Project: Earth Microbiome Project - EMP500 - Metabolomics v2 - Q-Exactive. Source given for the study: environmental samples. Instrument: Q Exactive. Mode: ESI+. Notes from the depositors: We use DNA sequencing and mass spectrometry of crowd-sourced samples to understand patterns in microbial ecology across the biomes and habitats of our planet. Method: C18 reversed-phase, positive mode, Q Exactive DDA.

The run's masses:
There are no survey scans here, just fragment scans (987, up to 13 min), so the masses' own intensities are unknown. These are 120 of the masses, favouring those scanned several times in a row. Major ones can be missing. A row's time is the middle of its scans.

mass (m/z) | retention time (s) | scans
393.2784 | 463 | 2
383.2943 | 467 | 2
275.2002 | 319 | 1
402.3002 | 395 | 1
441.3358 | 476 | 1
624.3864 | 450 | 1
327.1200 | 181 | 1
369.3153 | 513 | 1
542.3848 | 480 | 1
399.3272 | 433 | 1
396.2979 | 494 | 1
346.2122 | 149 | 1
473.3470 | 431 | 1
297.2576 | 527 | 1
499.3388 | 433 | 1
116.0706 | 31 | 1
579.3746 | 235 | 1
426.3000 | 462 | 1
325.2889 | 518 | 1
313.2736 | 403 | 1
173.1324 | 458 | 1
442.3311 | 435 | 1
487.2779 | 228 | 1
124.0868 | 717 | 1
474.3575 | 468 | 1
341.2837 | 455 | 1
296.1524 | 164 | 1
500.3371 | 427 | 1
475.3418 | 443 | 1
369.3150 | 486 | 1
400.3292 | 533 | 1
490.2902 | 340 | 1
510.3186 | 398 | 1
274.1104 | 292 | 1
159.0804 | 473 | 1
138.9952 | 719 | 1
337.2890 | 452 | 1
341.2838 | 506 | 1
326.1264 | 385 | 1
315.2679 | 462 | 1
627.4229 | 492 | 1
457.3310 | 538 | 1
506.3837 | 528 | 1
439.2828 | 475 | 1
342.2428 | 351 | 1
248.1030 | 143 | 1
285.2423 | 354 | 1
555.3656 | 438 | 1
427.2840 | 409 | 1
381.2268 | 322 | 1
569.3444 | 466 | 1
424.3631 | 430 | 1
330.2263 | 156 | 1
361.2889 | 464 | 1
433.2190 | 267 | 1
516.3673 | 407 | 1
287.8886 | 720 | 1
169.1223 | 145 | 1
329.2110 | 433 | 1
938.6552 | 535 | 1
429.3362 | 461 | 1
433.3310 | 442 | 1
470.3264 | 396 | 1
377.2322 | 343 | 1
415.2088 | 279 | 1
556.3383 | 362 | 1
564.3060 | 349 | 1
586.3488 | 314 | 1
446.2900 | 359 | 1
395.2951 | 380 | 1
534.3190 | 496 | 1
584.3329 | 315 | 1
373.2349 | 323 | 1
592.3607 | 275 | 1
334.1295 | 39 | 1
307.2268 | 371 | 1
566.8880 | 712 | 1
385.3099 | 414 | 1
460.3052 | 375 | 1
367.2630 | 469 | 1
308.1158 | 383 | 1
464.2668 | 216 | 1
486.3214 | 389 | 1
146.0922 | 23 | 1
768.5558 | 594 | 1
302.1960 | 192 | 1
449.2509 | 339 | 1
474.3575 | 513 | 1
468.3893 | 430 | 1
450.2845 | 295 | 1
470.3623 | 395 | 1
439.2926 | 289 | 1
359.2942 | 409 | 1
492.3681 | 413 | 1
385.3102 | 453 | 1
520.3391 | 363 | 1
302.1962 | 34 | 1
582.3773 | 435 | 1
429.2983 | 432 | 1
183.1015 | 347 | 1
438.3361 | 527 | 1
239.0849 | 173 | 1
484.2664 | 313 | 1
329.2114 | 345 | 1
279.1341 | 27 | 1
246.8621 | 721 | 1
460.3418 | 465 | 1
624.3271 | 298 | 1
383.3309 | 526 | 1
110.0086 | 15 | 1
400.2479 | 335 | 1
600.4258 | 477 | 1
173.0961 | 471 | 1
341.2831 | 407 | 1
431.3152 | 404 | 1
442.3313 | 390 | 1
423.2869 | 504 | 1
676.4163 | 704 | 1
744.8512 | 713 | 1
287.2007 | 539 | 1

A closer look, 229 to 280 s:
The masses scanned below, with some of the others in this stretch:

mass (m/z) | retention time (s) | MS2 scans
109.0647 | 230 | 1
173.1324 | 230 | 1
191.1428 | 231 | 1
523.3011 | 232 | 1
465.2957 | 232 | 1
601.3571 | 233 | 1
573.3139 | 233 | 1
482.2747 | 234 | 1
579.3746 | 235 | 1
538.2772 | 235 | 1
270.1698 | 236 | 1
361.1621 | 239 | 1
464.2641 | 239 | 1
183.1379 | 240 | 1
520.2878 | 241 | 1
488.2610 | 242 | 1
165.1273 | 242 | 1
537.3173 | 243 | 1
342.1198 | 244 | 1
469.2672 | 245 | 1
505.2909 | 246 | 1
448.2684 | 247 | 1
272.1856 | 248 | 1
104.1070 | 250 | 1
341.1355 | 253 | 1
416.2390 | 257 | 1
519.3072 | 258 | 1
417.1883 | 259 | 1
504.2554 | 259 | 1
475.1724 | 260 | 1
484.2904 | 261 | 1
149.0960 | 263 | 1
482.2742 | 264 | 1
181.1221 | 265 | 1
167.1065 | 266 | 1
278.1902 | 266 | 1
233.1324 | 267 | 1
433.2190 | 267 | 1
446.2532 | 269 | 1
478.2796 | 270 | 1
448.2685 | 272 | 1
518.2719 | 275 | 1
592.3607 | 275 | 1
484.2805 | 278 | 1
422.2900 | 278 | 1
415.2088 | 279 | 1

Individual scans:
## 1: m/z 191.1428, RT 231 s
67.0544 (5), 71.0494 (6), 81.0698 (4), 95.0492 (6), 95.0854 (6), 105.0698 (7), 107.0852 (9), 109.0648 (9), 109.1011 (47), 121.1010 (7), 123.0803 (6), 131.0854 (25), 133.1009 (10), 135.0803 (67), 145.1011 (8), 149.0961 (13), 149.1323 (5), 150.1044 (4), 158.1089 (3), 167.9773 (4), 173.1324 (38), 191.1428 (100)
The ion is C13H19O+.

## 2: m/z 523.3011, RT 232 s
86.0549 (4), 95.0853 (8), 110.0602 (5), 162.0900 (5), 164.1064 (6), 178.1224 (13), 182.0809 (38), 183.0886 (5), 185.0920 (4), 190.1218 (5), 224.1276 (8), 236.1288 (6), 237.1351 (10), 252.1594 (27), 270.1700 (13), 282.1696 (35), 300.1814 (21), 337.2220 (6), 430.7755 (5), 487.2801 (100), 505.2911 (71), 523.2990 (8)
Best ion formula, uncertain: C27H43N2O8+.

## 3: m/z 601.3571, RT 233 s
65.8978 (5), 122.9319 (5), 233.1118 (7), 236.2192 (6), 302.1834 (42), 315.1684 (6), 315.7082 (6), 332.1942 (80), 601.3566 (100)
Likely formula C30H50N4O7 ([M+Na]+, ion C30H50N4NaO7+). This ion alone may not settle the call.

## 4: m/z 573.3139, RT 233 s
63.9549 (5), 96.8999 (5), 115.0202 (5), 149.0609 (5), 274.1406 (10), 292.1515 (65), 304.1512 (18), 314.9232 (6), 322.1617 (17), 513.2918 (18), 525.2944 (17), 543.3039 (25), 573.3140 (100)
Mass differences fit CH2O to 543.3039, C2H4O2 to 513.2918. Best ion formula, uncertain: C29H46N2NaO8+. This ion alone may not settle the call.

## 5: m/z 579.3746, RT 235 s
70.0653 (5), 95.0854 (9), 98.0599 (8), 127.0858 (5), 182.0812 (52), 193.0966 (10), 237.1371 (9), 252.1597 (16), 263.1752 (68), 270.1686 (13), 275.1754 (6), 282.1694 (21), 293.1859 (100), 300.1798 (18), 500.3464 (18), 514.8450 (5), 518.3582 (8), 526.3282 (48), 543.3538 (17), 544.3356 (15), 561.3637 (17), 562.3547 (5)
Appears at about the same time as scan 3, and together they fit one molecule, C30H50N4O7, as [M+Na]+ there and [M+H]+ here. The ion is then C30H51N4O7+.

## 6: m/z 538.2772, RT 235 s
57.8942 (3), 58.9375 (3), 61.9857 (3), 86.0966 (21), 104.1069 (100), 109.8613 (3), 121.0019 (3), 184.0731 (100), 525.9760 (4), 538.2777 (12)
Fragments with one fitting formula: 104.1069 C5H14NO+, 86.0966 C5H12N+. Often a marker: 104.1069 (choline); isomers are possible. Formula candidates: C29H41NNaO7+, score 0.46.

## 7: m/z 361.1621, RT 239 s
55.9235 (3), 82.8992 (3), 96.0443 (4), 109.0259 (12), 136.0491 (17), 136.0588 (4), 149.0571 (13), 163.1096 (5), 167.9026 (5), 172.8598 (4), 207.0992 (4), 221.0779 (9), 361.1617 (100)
Likely formula C18H26O6 ([M+Na]+, ion C18H26NaO6+). A better scan would help confirm this.
Structure candidates for C18H26O6 [M+Na]+, most likely first: Trimethylolpropane trimethacrylate, C=C(C)C(=O)OCC(CC)(COC(=O)C(=C)C)COC(=O)C(=C)C: 36%; tris(prop-2-enyl) 1-methylpentane-1,2,4-tricarboxylate, C=CCOC(=O)C(C)CC(C(=O)OCC=C)C(C)C(=O)OCC=C: 5%; bis(2-methylprop-2-enoyl) decanedioate, C=C(C)C(=O)OC(=O)CCCCCCCCC(=O)OC(=O)C(=C)C: 4%; 1,1-bis(2-methylprop-2-enoyloxy)hexyl 2-methylprop-2-enoate, C=C(C)C(=O)OC(CCCCC)(OC(=O)C(=C)C)OC(=O)C(=C)C: 3%; tris(prop-2-enyl) 1-methylpentane-1,2,5-tricarboxylate, C=CCOC(=O)CCCC(C(=O)OCC=C)C(C)C(=O)OCC=C: 3%; other: 49%

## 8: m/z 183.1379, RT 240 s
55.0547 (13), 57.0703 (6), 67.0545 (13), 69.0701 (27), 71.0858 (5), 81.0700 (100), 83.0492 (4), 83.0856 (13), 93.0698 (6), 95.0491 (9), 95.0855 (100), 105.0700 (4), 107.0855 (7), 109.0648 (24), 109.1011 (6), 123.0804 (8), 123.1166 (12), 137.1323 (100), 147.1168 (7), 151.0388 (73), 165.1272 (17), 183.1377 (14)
Likely formula C11H18O2 ([M+H]+, ion C11H19O2+).

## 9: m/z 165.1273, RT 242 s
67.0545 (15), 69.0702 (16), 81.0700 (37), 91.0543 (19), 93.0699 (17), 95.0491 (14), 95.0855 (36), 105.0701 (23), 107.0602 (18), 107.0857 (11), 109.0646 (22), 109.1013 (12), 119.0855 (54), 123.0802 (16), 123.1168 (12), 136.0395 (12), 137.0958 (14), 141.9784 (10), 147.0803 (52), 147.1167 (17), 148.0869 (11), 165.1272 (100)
Elutes with scan 8, and the two masses fit one molecule, C11H18O2, as [M+H]+ there and [M+H-H2O]+ here. So this ion is probably C11H17O+.

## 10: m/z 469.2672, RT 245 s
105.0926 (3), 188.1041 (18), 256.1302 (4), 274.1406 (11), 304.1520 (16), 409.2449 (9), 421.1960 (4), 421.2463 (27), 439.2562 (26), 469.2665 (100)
Mass differences fit CH2O to 439.2562. Assigned product ions: 439.2562 C24H36N2NaO4+, 421.2463 C24H34N2NaO3+, 409.2449 C23H34N2NaO3+, 304.1520 C15H23NNaO4+, 274.1406 C14H21NNaO3+, 188.1041 C10H15NNaO+. Best ion formula, uncertain: C25H38N2NaO5+.

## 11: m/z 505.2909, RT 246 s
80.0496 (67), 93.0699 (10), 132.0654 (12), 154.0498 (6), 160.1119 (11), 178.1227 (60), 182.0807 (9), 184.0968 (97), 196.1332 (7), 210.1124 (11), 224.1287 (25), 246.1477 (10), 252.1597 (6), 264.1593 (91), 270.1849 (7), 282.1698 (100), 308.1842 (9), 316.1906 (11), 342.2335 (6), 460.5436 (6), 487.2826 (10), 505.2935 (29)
Best ion formula, uncertain: C27H41N2O7+.

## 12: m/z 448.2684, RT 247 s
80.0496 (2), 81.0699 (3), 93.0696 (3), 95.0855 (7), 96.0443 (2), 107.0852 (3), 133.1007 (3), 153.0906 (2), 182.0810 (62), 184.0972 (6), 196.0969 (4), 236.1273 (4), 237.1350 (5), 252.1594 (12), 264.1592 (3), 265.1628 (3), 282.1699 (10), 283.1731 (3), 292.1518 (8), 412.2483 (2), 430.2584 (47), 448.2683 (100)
Mass differences fit H2O to 430.2584. Assigned ions: 430.2584 C25H36NO5+, 282.1699 C15H24NO4+, 252.1594 C14H22NO3+, 182.0810 C9H12NO3+. Likely formula C25H37NO6 ([M+H]+, ion C25H38NO6+). Class: Prenol lipids.

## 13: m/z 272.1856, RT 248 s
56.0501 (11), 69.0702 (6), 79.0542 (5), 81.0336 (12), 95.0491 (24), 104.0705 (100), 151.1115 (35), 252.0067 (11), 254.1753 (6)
Likely formula C14H25NO4 ([M+H]+, ion C14H26NO4+).

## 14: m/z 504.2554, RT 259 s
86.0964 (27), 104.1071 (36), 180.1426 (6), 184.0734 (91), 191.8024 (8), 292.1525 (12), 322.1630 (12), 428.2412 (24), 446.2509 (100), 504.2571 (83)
Fragments with one fitting formula: 104.1071 C5H14NO+, 86.0964 C5H12N+. Often a marker: 104.1071 (choline); isomers are possible.

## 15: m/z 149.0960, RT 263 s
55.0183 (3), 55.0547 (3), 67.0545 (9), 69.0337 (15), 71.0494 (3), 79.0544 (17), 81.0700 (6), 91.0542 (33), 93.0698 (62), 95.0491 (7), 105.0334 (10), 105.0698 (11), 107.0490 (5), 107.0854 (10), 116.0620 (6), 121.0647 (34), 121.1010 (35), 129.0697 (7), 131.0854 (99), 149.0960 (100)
The ion is C10H13O+.

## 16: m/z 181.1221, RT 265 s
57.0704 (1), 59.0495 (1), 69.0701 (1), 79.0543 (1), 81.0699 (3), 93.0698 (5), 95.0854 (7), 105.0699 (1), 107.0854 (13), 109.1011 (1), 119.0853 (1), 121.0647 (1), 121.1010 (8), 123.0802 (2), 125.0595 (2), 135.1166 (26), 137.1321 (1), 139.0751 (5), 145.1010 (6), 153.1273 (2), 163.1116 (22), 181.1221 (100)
Putatively Dihydroactinidiolide (C11H16O2, [M+H]+): CC1(C)CCCC2(C)OC(=O)C=C12 No standard was run, so an isomer is possible. (Organoheterocyclic compounds > Benzofurans)

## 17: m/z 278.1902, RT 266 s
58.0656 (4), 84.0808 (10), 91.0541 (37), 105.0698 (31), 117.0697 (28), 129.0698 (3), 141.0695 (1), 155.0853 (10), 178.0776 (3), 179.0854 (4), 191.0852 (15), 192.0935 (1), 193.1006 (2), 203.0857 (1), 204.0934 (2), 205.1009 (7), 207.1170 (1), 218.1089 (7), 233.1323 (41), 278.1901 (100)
[M+H]+, C20H23N, CN(C)CCC=C1c2ccccc2CCc2ccccc21, Amitriptyline [level 2]. Compound class: Benzenoids / Dibenzocycloheptenes.

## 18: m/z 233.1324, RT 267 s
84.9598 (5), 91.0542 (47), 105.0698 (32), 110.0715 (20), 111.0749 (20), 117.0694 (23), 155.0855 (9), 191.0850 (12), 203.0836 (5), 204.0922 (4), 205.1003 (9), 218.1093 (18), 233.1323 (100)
The ion is C18H17+.

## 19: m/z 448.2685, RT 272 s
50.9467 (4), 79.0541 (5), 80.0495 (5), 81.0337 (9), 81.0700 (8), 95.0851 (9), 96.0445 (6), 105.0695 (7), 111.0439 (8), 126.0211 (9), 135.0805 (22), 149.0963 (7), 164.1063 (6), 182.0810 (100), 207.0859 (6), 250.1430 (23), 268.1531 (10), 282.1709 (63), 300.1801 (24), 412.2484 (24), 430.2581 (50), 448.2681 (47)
Mass differences fit H2O to 430.2581, 2 H2O to 412.2484. Best ion formula, uncertain: C25H38NO6+.

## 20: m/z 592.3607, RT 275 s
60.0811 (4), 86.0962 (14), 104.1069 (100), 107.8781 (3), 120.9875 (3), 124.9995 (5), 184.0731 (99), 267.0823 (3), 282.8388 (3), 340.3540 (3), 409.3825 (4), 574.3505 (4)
Peaks explained: 184.0731 C5H15NO4P+, 104.1069 C5H14NO+, 86.0962 C5H12N+. Best ion formula, uncertain: C29H55NO9P+.

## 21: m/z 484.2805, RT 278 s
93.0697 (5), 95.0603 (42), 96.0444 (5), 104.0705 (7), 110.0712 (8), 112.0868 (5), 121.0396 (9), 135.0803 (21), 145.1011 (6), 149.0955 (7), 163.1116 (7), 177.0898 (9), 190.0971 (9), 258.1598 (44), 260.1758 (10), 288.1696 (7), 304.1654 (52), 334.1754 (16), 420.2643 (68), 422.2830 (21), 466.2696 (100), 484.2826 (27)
Mass differences fit H2O to 466.2696, CH2O2 + H2O to 420.2643. Likely formula C27H37N3O5 ([M+H]+, ion C27H38N3O5+). Class: Carboxylic acids and derivatives.

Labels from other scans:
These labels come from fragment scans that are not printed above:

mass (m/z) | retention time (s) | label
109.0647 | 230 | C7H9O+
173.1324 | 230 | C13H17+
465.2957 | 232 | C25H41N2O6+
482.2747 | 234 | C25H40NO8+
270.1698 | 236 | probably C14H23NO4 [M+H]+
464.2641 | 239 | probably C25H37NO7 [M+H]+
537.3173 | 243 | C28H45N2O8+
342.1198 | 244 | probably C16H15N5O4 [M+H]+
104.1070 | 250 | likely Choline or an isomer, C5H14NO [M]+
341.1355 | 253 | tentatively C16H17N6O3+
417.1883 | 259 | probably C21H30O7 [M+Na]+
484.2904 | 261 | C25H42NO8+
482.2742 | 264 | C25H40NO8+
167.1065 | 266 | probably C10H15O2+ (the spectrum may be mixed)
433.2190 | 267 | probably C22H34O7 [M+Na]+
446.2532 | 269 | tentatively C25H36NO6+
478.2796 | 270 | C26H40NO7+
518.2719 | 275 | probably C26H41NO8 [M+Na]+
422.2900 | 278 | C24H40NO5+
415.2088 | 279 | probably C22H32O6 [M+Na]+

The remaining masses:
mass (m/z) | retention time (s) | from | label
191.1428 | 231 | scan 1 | C13H19O+
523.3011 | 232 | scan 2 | tentatively C27H43N2O8+
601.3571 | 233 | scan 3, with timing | probably [M+Na]+ of the molecule that gives 579.3746 (C30H50N4O7)
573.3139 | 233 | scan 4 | tentatively C29H46N2NaO8+
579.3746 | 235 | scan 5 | probably C30H50N4O7 [M+H]+
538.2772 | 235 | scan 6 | unlabelled
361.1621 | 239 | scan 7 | probably C18H26O6 [M+Na]+
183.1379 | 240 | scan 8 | probably C11H18O2 [M+H]+
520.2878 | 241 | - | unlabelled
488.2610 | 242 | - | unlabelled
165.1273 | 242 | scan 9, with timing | probably [M+H-H2O]+ of the molecule that gives 183.1379 (C11H18O2)
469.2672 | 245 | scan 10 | tentatively C25H38N2NaO5+
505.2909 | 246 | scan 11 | tentatively C27H41N2O7+
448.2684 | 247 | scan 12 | probably C25H37NO6 [M+H]+
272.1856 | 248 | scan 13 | probably C14H25NO4 [M+H]+
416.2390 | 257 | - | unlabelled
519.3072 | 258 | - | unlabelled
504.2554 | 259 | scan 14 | unlabelled
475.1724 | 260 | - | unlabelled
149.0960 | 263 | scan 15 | C10H13O+
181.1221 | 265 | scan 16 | putatively Dihydroactinidiolide, C11H16O2 [M+H]+
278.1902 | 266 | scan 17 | putatively Amitriptyline, C20H23N [M+H]+
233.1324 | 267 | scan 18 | C18H17+
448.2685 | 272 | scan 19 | tentatively C25H38NO6+
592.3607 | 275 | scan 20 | tentatively C29H55NO9P+
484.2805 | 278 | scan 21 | probably C27H37N3O5 [M+H]+

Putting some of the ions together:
- At 235 s, 2 masses probably come from one molecule, C30H50N4O7: 579.3746 [M+H]+ and 601.3571 [M+Na]+.
- At 240 s, 2 masses probably come from one molecule, C11H18O2: 183.1379 [M+H]+ and 165.1273 [M+H-H2O]+.